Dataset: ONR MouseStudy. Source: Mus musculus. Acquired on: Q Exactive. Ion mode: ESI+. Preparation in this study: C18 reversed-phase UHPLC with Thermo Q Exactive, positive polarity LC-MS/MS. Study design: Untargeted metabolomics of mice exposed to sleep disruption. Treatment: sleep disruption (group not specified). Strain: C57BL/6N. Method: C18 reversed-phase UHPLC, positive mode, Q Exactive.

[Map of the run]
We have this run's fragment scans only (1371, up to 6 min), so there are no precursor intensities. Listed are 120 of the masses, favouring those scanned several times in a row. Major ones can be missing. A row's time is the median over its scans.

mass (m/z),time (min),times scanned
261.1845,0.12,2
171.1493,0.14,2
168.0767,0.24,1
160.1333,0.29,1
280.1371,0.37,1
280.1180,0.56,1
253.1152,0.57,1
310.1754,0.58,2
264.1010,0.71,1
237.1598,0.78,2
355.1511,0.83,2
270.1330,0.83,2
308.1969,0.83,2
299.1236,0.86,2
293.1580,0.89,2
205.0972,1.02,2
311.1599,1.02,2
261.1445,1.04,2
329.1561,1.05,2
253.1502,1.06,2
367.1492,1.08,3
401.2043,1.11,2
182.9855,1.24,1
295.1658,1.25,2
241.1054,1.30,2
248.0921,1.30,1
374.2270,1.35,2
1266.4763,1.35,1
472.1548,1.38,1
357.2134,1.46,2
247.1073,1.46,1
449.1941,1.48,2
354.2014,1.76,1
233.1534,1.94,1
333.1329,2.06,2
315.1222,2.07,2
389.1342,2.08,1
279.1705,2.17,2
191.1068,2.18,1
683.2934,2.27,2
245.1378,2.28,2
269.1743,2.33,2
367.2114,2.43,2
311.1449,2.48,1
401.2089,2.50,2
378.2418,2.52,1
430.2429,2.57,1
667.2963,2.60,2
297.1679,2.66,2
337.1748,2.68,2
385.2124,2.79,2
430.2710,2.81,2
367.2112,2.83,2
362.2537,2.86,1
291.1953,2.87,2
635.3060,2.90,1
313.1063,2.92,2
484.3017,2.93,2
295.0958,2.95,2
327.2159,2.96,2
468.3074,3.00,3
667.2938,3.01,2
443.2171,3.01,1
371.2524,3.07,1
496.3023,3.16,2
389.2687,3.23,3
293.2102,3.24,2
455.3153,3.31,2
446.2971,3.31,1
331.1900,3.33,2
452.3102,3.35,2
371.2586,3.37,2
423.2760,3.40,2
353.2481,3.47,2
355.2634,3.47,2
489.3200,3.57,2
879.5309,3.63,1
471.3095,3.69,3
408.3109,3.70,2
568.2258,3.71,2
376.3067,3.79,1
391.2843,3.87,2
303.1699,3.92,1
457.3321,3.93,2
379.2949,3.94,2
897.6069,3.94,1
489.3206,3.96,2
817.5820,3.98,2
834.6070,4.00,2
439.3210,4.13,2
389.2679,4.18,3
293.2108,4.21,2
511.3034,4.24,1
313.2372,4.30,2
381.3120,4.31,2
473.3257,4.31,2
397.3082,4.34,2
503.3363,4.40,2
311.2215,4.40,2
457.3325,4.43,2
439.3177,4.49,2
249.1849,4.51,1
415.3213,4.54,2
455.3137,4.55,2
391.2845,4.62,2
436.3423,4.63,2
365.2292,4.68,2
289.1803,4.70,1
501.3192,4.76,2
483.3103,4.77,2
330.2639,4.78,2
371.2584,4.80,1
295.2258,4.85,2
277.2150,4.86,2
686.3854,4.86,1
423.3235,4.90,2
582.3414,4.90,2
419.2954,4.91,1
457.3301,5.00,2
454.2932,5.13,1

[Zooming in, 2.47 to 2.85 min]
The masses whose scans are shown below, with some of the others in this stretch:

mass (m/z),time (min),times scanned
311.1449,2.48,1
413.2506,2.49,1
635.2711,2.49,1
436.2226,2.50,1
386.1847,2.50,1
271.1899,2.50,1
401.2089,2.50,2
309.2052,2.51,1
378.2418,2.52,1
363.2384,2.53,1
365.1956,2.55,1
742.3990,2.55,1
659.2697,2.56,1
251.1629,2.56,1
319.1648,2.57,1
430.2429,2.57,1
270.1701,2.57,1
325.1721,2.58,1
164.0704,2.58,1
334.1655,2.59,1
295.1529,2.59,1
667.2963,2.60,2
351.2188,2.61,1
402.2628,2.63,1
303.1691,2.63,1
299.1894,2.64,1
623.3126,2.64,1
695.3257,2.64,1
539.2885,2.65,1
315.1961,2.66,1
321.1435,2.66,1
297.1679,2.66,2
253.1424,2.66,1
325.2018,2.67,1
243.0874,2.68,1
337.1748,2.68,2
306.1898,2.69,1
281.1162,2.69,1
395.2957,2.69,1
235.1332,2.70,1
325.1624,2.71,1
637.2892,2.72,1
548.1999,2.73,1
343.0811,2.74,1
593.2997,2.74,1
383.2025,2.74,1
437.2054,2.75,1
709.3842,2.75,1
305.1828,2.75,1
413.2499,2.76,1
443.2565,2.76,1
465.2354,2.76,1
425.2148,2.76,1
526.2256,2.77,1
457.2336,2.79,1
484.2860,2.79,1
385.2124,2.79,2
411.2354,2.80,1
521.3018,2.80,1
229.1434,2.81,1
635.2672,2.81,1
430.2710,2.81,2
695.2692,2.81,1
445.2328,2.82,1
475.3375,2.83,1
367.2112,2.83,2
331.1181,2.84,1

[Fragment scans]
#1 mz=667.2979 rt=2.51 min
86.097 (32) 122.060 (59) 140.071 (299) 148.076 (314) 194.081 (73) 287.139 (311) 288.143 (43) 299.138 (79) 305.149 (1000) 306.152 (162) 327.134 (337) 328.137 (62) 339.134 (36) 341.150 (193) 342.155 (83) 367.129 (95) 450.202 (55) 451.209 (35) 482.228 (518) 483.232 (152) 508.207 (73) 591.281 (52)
C34H43N4O10+; most likely C34H42N4O10 as [M+H]+. No structure assigned.
Peaks: 591.281: C32H39N4O7+ loss of C2H4O3; 508.207: C27H30N3O7+ loss of C7H13NO3; 482.228: C26H32N3O6+ loss of C8H11NO4; 450.202: C25H28N3O5+; 367.129: C20H19N2O5+; 341.150: C19H21N2O4+; 327.134: C18H19N2O4+; 305.149: C16H21N2O4+; 299.138: C17H19N2O3+; 287.139: C16H19N2O3+; 194.081: C10H12NO3+; 148.076: C9H10NO+; 140.071: C7H10NO2+; 122.060: C7H8NO+
Chance of each structure for C34H42N4O10 [M+H]+: COC(=O)C1C(=O)c2c([nH]c(CC3NC(=O)C(C)=C3CCO)c2C)C1c1[nH]c(CC2NC(=O)C(C(O)CO)=C2C)c(C)c1CCC(=O)O (in silico), p=7%; Cc1c(C=O)[nH]c(Cc2[nH]c3c(c2C)C(=O)C(C(=O)O)C3c2[nH]c(CC3NC(=O)C(C(O)CO)C3C)c(C)c2CCC(=O)O)c1CCO (in silico), p=3%; none of these, p=90%

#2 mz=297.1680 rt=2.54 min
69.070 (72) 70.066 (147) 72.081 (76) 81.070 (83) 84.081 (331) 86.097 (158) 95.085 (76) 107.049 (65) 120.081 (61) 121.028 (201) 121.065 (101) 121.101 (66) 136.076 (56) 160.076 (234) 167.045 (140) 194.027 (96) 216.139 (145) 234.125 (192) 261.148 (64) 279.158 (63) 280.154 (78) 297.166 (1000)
Precursor loses H2O to 279.158. Low-mass fragments fit 120.081 C8H10N+, 95.085 C7H11+, 86.097 C5H12N+, 84.081 C5H10N+, 81.070 C6H9+, 72.081 C4H10N+, 70.066 C4H8N+, 69.070 C5H9+. Commonly read as 120.081 (phenylalanine immonium), 86.097 (leucine or isoleucine immonium), 84.081 (lysine or pipecolate immonium), though other structures fit.

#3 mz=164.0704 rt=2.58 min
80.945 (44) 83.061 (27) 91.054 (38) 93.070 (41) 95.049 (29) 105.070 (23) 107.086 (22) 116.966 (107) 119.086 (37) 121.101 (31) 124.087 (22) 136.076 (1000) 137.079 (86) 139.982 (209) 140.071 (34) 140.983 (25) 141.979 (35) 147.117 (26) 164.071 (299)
The ion is C9H10NO2+.
Peaks: 164.071: precursor; 136.076: C8H10NO+ loss of CO; 93.070: C7H9+ loss of C2HNO2
Chance of each structure for C9H11NO3 [M+H-H2O]+: Tyrosine, NC(Cc1ccc(O)cc1)C(=O)O, p=15%; none of these, p=85%

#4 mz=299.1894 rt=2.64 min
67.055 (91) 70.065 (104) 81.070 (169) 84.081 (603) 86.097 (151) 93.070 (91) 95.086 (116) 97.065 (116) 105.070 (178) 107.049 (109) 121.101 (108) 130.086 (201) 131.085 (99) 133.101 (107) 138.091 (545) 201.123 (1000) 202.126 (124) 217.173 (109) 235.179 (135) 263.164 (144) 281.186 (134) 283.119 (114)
Low-mass fragments fit 105.070 C8H9+, 97.065 C6H9O+, 95.086 C7H11+, 93.070 C7H9+, 86.097 C5H12N+, 84.081 C5H10N+, 81.070 C6H9+, 70.065 C4H8N+, 67.055 C5H7+. Commonly read as 86.097 (leucine or isoleucine immonium), 84.081 (lysine or pipecolate immonium), though other structures fit.

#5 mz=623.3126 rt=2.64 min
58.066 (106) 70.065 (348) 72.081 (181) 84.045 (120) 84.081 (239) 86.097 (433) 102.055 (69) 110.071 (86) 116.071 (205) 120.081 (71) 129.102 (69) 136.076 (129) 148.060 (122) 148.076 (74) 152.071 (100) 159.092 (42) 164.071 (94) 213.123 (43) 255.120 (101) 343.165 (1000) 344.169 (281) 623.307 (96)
Low-mass fragments fit 152.071 C8H10NO2+, 136.076 C8H10NO+, 120.081 C8H10N+, 116.071 C5H10NO2+, 102.055 C4H8NO2+, 86.097 C5H12N+, 84.081 C5H10N+, 84.045 C4H6NO+, 72.081 C4H10N+, 70.065 C4H8N+, 58.066 C3H8N+. Commonly read as 86.097 (leucine or isoleucine immonium), 84.081 (lysine or pipecolate immonium), 70.065 (proline immonium), though other structures fit.

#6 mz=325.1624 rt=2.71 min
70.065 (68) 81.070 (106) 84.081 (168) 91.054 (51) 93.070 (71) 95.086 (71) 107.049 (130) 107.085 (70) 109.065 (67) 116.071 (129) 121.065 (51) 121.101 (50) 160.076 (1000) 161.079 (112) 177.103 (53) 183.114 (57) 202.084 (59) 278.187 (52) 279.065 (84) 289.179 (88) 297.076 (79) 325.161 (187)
Low-mass fragments fit 116.071 C5H10NO2+, 109.065 C7H9O+, 107.085 C8H11+, 107.049 C7H7O+, 95.086 C7H11+, 93.070 C7H9+, 91.054 C7H7+, 84.081 C5H10N+, 81.070 C6H9+, 70.065 C4H8N+. Commonly read as 84.081 (lysine or pipecolate immonium), though other structures fit.

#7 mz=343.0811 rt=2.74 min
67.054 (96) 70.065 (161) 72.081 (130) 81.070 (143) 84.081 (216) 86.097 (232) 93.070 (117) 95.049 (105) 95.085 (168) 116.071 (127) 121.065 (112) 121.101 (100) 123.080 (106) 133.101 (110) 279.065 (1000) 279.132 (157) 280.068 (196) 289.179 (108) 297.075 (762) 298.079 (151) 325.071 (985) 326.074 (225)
Precursor loses H2O to 325.071, CH2O2 to 297.075, CH2O2 + H2O to 279.065. Low-mass fragments fit 116.071 C5H10NO2+, 95.085 C7H11+, 93.070 C7H9+, 86.097 C5H12N+, 84.081 C5H10N+, 81.070 C6H9+, 72.081 C4H10N+, 70.065 C4H8N+, 67.054 C5H7+. Commonly read as 86.097 (leucine or isoleucine immonium), 84.081 (lysine or pipecolate immonium), 70.065 (proline immonium), though other structures fit.

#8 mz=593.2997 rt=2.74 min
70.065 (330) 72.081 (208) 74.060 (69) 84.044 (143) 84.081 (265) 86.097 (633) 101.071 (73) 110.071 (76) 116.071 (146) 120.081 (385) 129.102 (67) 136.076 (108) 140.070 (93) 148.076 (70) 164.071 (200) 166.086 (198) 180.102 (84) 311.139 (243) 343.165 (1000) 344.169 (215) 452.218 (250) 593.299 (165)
C32H41N4O7+; most likely C32H40N4O7 as [M+H]+. No structure assigned. This scan alone may not settle the call.
Peaks: 593.299: precursor; 452.218: C25H30N3O5+ loss of C7H11NO2; 343.165: C19H23N2O4+; 311.139: C18H19N2O3+; 180.102: C10H14NO2+; 166.086: C9H12NO2+; 164.071: C9H10NO2+; 148.076: C9H10NO+; 140.070: C7H10NO2+; 136.076: C8H10NO+; 129.102: C6H13N2O+; 120.081: C8H10N+; 116.071: C5H10NO2+; 110.071: C5H8N3+; 101.071: C4H9N2O+; 86.097: C5H12N+; 84.081: C5H10N+; 84.044: C4H6NO+; 74.060: C3H8NO+; 72.081: C4H10N+; 70.065: C4H8N+

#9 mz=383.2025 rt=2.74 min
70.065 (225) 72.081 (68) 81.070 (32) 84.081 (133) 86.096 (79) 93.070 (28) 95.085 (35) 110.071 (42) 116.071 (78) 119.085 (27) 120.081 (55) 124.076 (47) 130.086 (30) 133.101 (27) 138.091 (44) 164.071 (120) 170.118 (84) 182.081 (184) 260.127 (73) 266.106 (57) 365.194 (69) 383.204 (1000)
Precursor loses H2O to 365.194. Tentative formulas, best first: C15H31N2O9+ 0.57. Top candidate: [M+H]+ of C15H30N2O9. If C15H31N2O9+: assigned product ions: 365.194 C15H29N2O8+, 182.081 C9H12NO3+, 170.118 C9H16NO2+, 164.071 C9H10NO2+, 138.091 C8H12NO+, 130.086 C6H12NO2+, 124.076 C7H10NO+, 120.081 C8H10N+, 119.085 C9H11+, 116.071 C5H10NO2+, 95.085 C7H11+, 93.070 C7H9+, 86.096 C5H12N+, 84.081 C5H10N+, 81.070 C6H9+, 72.081 C4H10N+, 70.065 C4H8N+.

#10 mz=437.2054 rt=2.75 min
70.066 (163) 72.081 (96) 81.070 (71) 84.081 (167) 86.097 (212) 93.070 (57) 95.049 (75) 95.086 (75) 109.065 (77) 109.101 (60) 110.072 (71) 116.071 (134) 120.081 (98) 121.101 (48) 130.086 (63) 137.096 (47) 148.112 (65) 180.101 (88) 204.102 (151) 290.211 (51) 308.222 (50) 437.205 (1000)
Tentative composition C23H30N2NaO5+. This ion alone may not settle the call.
Peaks: 437.205: precursor; 290.211: C18H28NO2+ loss of C5H2NNaO3; 204.102: C12H14NO2+; 180.101: C10H14NO2+; 148.112: C10H14N+; 137.096: C9H13O+; 130.086: C6H12NO2+; 120.081: C8H10N+; 116.071: C5H10NO2+; 109.101: C8H13+; 109.065: C7H9O+; 95.086: C7H11+; 95.049: C6H7O+; 93.070: C7H9+; 86.097: C5H12N+; 84.081: C5H10N+; 81.070: C6H9+; 72.081: C4H10N+; 70.066: C4H8N+

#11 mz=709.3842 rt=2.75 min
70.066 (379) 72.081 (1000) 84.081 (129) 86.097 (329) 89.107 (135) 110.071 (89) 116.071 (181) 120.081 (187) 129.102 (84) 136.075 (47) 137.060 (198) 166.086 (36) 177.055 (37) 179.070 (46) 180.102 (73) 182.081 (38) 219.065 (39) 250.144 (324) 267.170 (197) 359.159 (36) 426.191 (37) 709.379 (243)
Low-mass fragments fit 129.102 C6H13N2O+, 120.081 C8H10N+, 116.071 C5H10NO2+, 89.107 C4H13N2+, 86.097 C5H12N+, 84.081 C5H10N+, 72.081 C4H10N+, 70.066 C4H8N+. Commonly read as 120.081 (phenylalanine immonium), 86.097 (leucine or isoleucine immonium), 70.066 (proline immonium), though other structures fit.

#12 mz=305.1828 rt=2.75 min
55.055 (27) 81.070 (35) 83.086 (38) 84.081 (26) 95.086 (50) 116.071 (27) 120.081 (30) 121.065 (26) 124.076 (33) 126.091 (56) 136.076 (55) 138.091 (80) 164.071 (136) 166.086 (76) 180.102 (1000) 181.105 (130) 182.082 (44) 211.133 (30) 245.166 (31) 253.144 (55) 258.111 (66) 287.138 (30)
Low-mass fragments fit 138.091 C8H12NO+, 136.076 C8H10NO+, 126.091 C7H12NO+, 95.086 C7H11+.

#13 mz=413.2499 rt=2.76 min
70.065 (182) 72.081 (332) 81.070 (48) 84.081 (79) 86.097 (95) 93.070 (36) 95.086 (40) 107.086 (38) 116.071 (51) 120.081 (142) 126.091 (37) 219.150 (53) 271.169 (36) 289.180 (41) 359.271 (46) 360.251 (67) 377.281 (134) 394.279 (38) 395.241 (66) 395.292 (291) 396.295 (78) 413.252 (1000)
Precursor loses H2O to 395.241. Low-mass fragments fit 120.081 C8H10N+, 116.071 C5H10NO2+, 107.086 C8H11+, 95.086 C7H11+, 93.070 C7H9+, 86.097 C5H12N+, 84.081 C5H10N+, 81.070 C6H9+, 72.081 C4H10N+, 70.065 C4H8N+. Commonly read as 120.081 (phenylalanine immonium), 86.097 (leucine or isoleucine immonium), 84.081 (lysine or pipecolate immonium), though other structures fit.

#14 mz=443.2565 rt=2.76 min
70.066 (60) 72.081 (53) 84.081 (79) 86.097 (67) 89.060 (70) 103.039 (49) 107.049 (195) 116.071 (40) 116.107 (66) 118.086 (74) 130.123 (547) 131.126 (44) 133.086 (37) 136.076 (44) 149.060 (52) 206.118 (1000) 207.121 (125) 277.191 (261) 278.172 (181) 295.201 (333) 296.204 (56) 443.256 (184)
Tentative composition C25H35N2O5+. This scan alone may not settle the call.
Peaks: 443.256: precursor; 295.201: C16H27N2O3+ loss of C9H8O2; 277.191: C16H25N2O2+ loss of C9H10O3; 206.118: C12H16NO2+; 149.060: C9H9O2+; 136.076: C8H10NO+; 130.123: C7H16NO+; 118.086: C5H12NO2+; 116.107: C6H14NO+; 116.071: C5H10NO2+; 107.049: C7H7O+; 103.039: C4H7O3+; 86.097: C5H12N+; 84.081: C5H10N+; 72.081: C4H10N+; 70.066: C4H8N+
Chance of each structure for C25H34N2O5 [M+H]+: O=C(CCc1ccc(O)cc1)NCCCN(CCCCO)C(=O)CCc1ccc(O)cc1 (in silico), p=10%; none of these, p=90%

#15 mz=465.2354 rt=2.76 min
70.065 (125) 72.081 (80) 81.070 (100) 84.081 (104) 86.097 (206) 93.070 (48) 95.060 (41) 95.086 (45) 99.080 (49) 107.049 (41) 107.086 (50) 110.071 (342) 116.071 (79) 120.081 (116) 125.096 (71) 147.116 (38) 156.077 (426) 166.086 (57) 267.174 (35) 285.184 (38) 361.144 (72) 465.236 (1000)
Tentative composition C25H34N2NaO5+. This ion alone may not settle the call.
Peaks: 465.236: precursor; 285.184: C19H25O2+ loss of C6H9N2NaO3; 267.174: C19H23O+ loss of C6H11N2NaO4; 166.086: C9H12NO2+; 147.116: C11H15+; 125.096: C8H13O+; 120.081: C8H10N+; 116.071: C5H10NO2+; 107.086: C8H11+; 107.049: C7H7O+; 99.080: C6H11O+; 95.086: C7H11+; 95.060: C5H7N2+; 93.070: C7H9+; 86.097: C5H12N+; 84.081: C5H10N+; 81.070: C6H9+; 72.081: C4H10N+; 70.065: C4H8N+

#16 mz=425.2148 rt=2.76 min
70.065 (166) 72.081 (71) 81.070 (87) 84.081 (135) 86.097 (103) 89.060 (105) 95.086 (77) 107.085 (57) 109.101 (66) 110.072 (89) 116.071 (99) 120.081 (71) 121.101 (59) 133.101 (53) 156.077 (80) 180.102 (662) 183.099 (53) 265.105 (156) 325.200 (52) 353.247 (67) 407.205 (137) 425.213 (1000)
Precursor loses H2O to 407.205. Low-mass fragments fit 156.077 C6H10N3O2+, 120.081 C8H10N+, 116.071 C5H10NO2+, 109.101 C8H13+, 107.085 C8H11+, 95.086 C7H11+, 89.060 C4H9O2+, 86.097 C5H12N+, 84.081 C5H10N+, 81.070 C6H9+, 72.081 C4H10N+, 70.065 C4H8N+. Commonly read as 89.060 (polyethylene glycol unit), 86.097 (leucine or isoleucine immonium), 84.081 (lysine or pipecolate immonium), though other structures fit. Tentative formulas, best first: C18H29N6O6+ 0.32.

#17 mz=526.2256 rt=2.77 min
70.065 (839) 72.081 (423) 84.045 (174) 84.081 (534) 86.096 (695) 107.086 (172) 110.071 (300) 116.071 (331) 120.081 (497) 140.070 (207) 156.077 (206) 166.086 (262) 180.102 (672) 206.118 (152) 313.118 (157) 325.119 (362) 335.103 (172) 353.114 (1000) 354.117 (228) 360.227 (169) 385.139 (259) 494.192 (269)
Low-mass fragments fit 120.081 C8H10N+, 116.071 C5H10NO2+, 107.086 C8H11+, 86.096 C5H12N+, 84.081 C5H10N+, 84.045 C4H6NO+, 72.081 C4H10N+, 70.065 C4H8N+. Commonly read as 120.081 (phenylalanine immonium), 86.096 (leucine or isoleucine immonium), 84.081 (lysine or pipecolate immonium), though other structures fit.

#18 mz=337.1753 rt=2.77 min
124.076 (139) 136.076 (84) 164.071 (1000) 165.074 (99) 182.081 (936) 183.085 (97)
Tentative composition C17H25N2O5+. This ion alone may not settle the call.
Peaks: 182.081: C9H12NO3+ loss of C8H13NO2; 164.071: C9H10NO2+ loss of C8H15NO3; 136.076: C8H10NO+; 124.076: C7H10NO+

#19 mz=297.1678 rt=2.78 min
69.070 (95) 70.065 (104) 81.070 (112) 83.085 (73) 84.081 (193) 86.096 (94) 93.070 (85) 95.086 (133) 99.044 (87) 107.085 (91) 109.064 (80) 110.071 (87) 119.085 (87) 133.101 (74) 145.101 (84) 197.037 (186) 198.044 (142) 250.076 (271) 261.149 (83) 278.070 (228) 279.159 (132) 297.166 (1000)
Precursor loses H2O to 279.159. Low-mass fragments fit 145.101 C11H13+, 119.085 C9H11+, 110.071 C5H8N3+, 107.085 C8H11+, 95.086 C7H11+, 93.070 C7H9+, 86.096 C5H12N+, 84.081 C5H10N+, 83.085 C6H11+, 81.070 C6H9+, 70.065 C4H8N+, 69.070 C5H9+. Commonly read as 110.071 (histidine immonium), 86.096 (leucine or isoleucine immonium), 84.081 (lysine or pipecolate immonium), though other structures fit.

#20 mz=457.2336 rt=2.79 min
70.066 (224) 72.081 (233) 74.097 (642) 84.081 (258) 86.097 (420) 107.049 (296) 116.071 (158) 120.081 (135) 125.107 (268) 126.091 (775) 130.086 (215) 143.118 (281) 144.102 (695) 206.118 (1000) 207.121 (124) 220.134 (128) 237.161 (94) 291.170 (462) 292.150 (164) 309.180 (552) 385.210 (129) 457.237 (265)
Tentative formulas, best first: C25H33N2O6+ 0.51. If C25H33N2O6+: assigned product ions: 309.180 C16H25N2O4+, 291.170 C16H23N2O3+, 237.161 C13H21N2O2+, 220.134 C13H18NO2+, 206.118 C12H16NO2+, 144.102 C7H14NO2+, 143.118 C7H15N2O+, 130.086 C6H12NO2+, 126.091 C7H12NO+, 125.107 C7H13N2+, 120.081 C8H10N+, 116.071 C5H10NO2+, 107.049 C7H7O+, 86.097 C5H12N+, 84.081 C5H10N+, 74.097 C4H12N+, 72.081 C4H10N+, 70.066 C4H8N+.

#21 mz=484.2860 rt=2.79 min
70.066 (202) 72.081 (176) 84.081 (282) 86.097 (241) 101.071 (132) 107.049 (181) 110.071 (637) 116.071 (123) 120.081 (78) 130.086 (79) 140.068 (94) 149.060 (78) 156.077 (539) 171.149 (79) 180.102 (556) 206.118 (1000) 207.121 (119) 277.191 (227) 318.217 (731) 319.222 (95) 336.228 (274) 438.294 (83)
Low-mass fragments fit 130.086 C6H12NO2+, 120.081 C8H10N+, 116.071 C5H10NO2+, 101.071 C4H9N2O+, 86.097 C5H12N+, 84.081 C5H10N+, 72.081 C4H10N+, 70.066 C4H8N+. Commonly read as 86.097 (leucine or isoleucine immonium), 84.081 (lysine or pipecolate immonium), 70.066 (proline immonium), though other structures fit. Tentative formulas, best first: C20H42N3O10+ 0.14.

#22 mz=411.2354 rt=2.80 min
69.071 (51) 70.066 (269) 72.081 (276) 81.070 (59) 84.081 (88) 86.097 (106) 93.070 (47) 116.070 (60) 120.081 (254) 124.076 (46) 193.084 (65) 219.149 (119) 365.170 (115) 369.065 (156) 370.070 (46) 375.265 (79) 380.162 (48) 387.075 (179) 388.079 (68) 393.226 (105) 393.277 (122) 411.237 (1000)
Precursor loses H2O to 393.226. Low-mass fragments fit 124.076 C7H10NO+, 120.081 C8H10N+, 116.070 C5H10NO2+, 93.070 C7H9+, 86.097 C5H12N+, 84.081 C5H10N+, 81.070 C6H9+, 72.081 C4H10N+, 70.066 C4H8N+, 69.071 C5H9+. Commonly read as 120.081 (phenylalanine immonium), 86.097 (leucine or isoleucine immonium), 84.081 (lysine or pipecolate immonium), though other structures fit.

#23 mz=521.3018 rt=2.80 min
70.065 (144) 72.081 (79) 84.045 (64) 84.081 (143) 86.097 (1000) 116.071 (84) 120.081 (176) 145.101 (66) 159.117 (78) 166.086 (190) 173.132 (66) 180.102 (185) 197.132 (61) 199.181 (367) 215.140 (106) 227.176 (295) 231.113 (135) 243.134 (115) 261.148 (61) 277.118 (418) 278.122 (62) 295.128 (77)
Low-mass fragments fit 173.132 C13H17+, 159.117 C12H15+, 145.101 C11H13+, 120.081 C8H10N+, 116.071 C5H10NO2+, 86.097 C5H12N+, 84.081 C5H10N+, 84.045 C4H6NO+, 72.081 C4H10N+, 70.065 C4H8N+. Commonly read as 120.081 (phenylalanine immonium), 86.097 (leucine or isoleucine immonium), though other structures fit. Tentative formulas, best first: C31H41N2O5+ 0.15.

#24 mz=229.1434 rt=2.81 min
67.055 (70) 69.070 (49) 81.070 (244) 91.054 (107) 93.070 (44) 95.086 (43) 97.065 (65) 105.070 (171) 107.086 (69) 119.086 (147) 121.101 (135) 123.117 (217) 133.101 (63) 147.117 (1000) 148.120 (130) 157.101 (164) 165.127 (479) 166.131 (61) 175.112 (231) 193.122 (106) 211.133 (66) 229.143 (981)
Likely the lipid FA 12:2;O2 (C12H20O4, [M+H]+).
Peaks: 229.143: precursor; 211.133: C12H19O3+ loss of H2O; 193.122: C12H17O2+ loss of 2 H2O; 175.112: C12H15O+ loss of 3 H2O; 165.127: C11H17O+ loss of CH2O2 + H2O; 157.101: C12H13+; 147.117: C11H15+; 123.117: C9H15+ loss of C3H6O4; 119.086: C9H11+; 107.086: C8H11+ loss of C4H10O4; 105.070: C8H9+; 97.065: C6H9O+ loss of C6H12O3; 95.086: C7H11+ loss of C5H10O4; 93.070: C7H9+ loss of C5H12O4; 91.054: C7H7+; 81.070: C6H9+ loss of C6H12O4; 69.070: C5H9+ loss of C7H12O4; 67.055: C5H7+ loss of C7H14O4

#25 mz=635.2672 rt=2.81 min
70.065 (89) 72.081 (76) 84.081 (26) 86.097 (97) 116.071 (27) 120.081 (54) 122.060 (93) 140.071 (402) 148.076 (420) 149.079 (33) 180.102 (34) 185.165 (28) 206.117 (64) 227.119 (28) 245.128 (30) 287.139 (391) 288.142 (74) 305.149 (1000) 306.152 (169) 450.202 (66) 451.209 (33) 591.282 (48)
Low-mass fragments fit 120.081 C8H10N+, 86.097 C5H12N+, 72.081 C4H10N+, 70.065 C4H8N+.

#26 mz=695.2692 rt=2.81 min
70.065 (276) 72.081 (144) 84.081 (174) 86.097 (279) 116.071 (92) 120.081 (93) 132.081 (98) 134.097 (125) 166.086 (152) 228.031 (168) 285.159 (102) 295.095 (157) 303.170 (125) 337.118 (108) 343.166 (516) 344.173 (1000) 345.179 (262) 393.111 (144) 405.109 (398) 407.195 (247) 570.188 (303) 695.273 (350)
Low-mass fragments fit 134.097 C9H12N+, 132.081 C9H10N+, 120.081 C8H10N+, 116.071 C5H10NO2+, 86.097 C5H12N+, 84.081 C5H10N+, 72.081 C4H10N+, 70.065 C4H8N+. Commonly read as 86.097 (leucine or isoleucine immonium), 84.081 (lysine or pipecolate immonium), 70.065 (proline immonium), though other structures fit.

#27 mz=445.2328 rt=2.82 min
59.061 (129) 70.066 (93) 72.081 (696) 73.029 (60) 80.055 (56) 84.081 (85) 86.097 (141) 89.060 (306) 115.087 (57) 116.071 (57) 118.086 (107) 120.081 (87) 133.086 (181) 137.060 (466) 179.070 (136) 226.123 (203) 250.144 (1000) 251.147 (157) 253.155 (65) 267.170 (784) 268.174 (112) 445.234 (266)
[M+H]+ of C24H32N2O6; best candidate, uncertain: JBIR-94, COc1cc(CCC(=O)NCCCCNC(=O)CCc2ccc(O)c(OC)c2)ccc1O. Class: Phenols.
Peaks: 445.234: precursor; 267.170: C14H23N2O3+ loss of C10H10O3; 253.155: C13H21N2O3+ loss of C11H12O3; 250.144: C14H20NO3+ loss of C10H13NO3; 226.123: C15H16NO+; 179.070: C10H11O3+; 137.060: C8H9O2+; 120.081: C8H10N+; 118.086: C5H12NO2+; 116.071: C5H10NO2+; 115.087: C5H11N2O+; 86.097: C5H12N+; 84.081: C5H10N+; 73.029: C3H5O2+; 72.081: C4H10N+; 70.066: C4H8N+; 59.061: C2H7N2+
Chance of each structure for C24H32N2O6 [M+H]+: JBIR-94, COc1cc(CCC(=O)NCCCCNC(=O)CCc2ccc(O)c(OC)c2)ccc1O, p=65%; none of these, p=35%

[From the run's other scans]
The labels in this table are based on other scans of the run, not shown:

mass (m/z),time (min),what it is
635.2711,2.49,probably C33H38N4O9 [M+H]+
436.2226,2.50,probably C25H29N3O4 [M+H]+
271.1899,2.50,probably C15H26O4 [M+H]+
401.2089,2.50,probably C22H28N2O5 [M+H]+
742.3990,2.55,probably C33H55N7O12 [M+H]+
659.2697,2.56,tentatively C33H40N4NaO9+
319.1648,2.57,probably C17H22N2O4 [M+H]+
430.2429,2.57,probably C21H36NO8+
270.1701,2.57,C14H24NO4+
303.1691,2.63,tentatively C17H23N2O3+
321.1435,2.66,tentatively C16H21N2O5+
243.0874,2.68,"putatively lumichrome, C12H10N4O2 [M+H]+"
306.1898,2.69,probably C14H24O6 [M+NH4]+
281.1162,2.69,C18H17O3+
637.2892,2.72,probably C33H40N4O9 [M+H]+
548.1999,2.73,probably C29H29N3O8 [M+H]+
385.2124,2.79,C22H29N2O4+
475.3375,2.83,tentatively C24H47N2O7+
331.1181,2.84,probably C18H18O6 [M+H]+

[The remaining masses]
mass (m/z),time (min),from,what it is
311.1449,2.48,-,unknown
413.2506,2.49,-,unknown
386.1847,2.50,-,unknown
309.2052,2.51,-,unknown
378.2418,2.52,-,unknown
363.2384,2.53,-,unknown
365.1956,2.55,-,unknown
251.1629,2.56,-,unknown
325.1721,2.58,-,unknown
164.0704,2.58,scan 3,C9H10NO2+
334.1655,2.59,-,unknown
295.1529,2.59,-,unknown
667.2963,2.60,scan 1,probably C34H42N4O10 [M+H]+
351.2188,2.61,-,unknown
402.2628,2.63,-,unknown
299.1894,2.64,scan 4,unknown
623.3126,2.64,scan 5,unknown
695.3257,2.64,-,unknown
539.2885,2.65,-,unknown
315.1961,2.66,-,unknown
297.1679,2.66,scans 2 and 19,unknown
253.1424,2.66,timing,probably [M+H-2H2O]+ of the molecule that gives 306.1898 (C14H24O6)
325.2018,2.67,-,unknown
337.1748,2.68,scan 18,tentatively C17H25N2O5+
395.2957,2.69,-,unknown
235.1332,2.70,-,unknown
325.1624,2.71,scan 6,unknown
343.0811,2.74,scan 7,unknown
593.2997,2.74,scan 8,probably C32H40N4O7 [M+H]+
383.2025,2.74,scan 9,unknown
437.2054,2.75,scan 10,tentatively C23H30N2NaO5+
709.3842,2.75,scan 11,unknown
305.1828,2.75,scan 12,unknown
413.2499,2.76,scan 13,unknown
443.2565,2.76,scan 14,tentatively C25H35N2O5+
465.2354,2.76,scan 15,tentatively C25H34N2NaO5+
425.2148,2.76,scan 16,unknown
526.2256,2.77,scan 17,unknown
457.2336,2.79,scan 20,unknown
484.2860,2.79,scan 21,unknown
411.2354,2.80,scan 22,unknown
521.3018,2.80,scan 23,unknown
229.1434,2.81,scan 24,"likely FA 12:2;O2, C12H20O4 [M+H]+"
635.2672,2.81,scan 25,unknown
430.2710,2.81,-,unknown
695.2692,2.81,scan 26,unknown
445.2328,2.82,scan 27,"tentatively JBIR-94, C24H32N2O6 [M+H]+"
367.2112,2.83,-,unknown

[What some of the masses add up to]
- At 2.69 min, 2 masses probably come from one molecule, C14H24O6: 306.1898 [M+NH4]+ and 253.1424 [M+H-2H2O]+.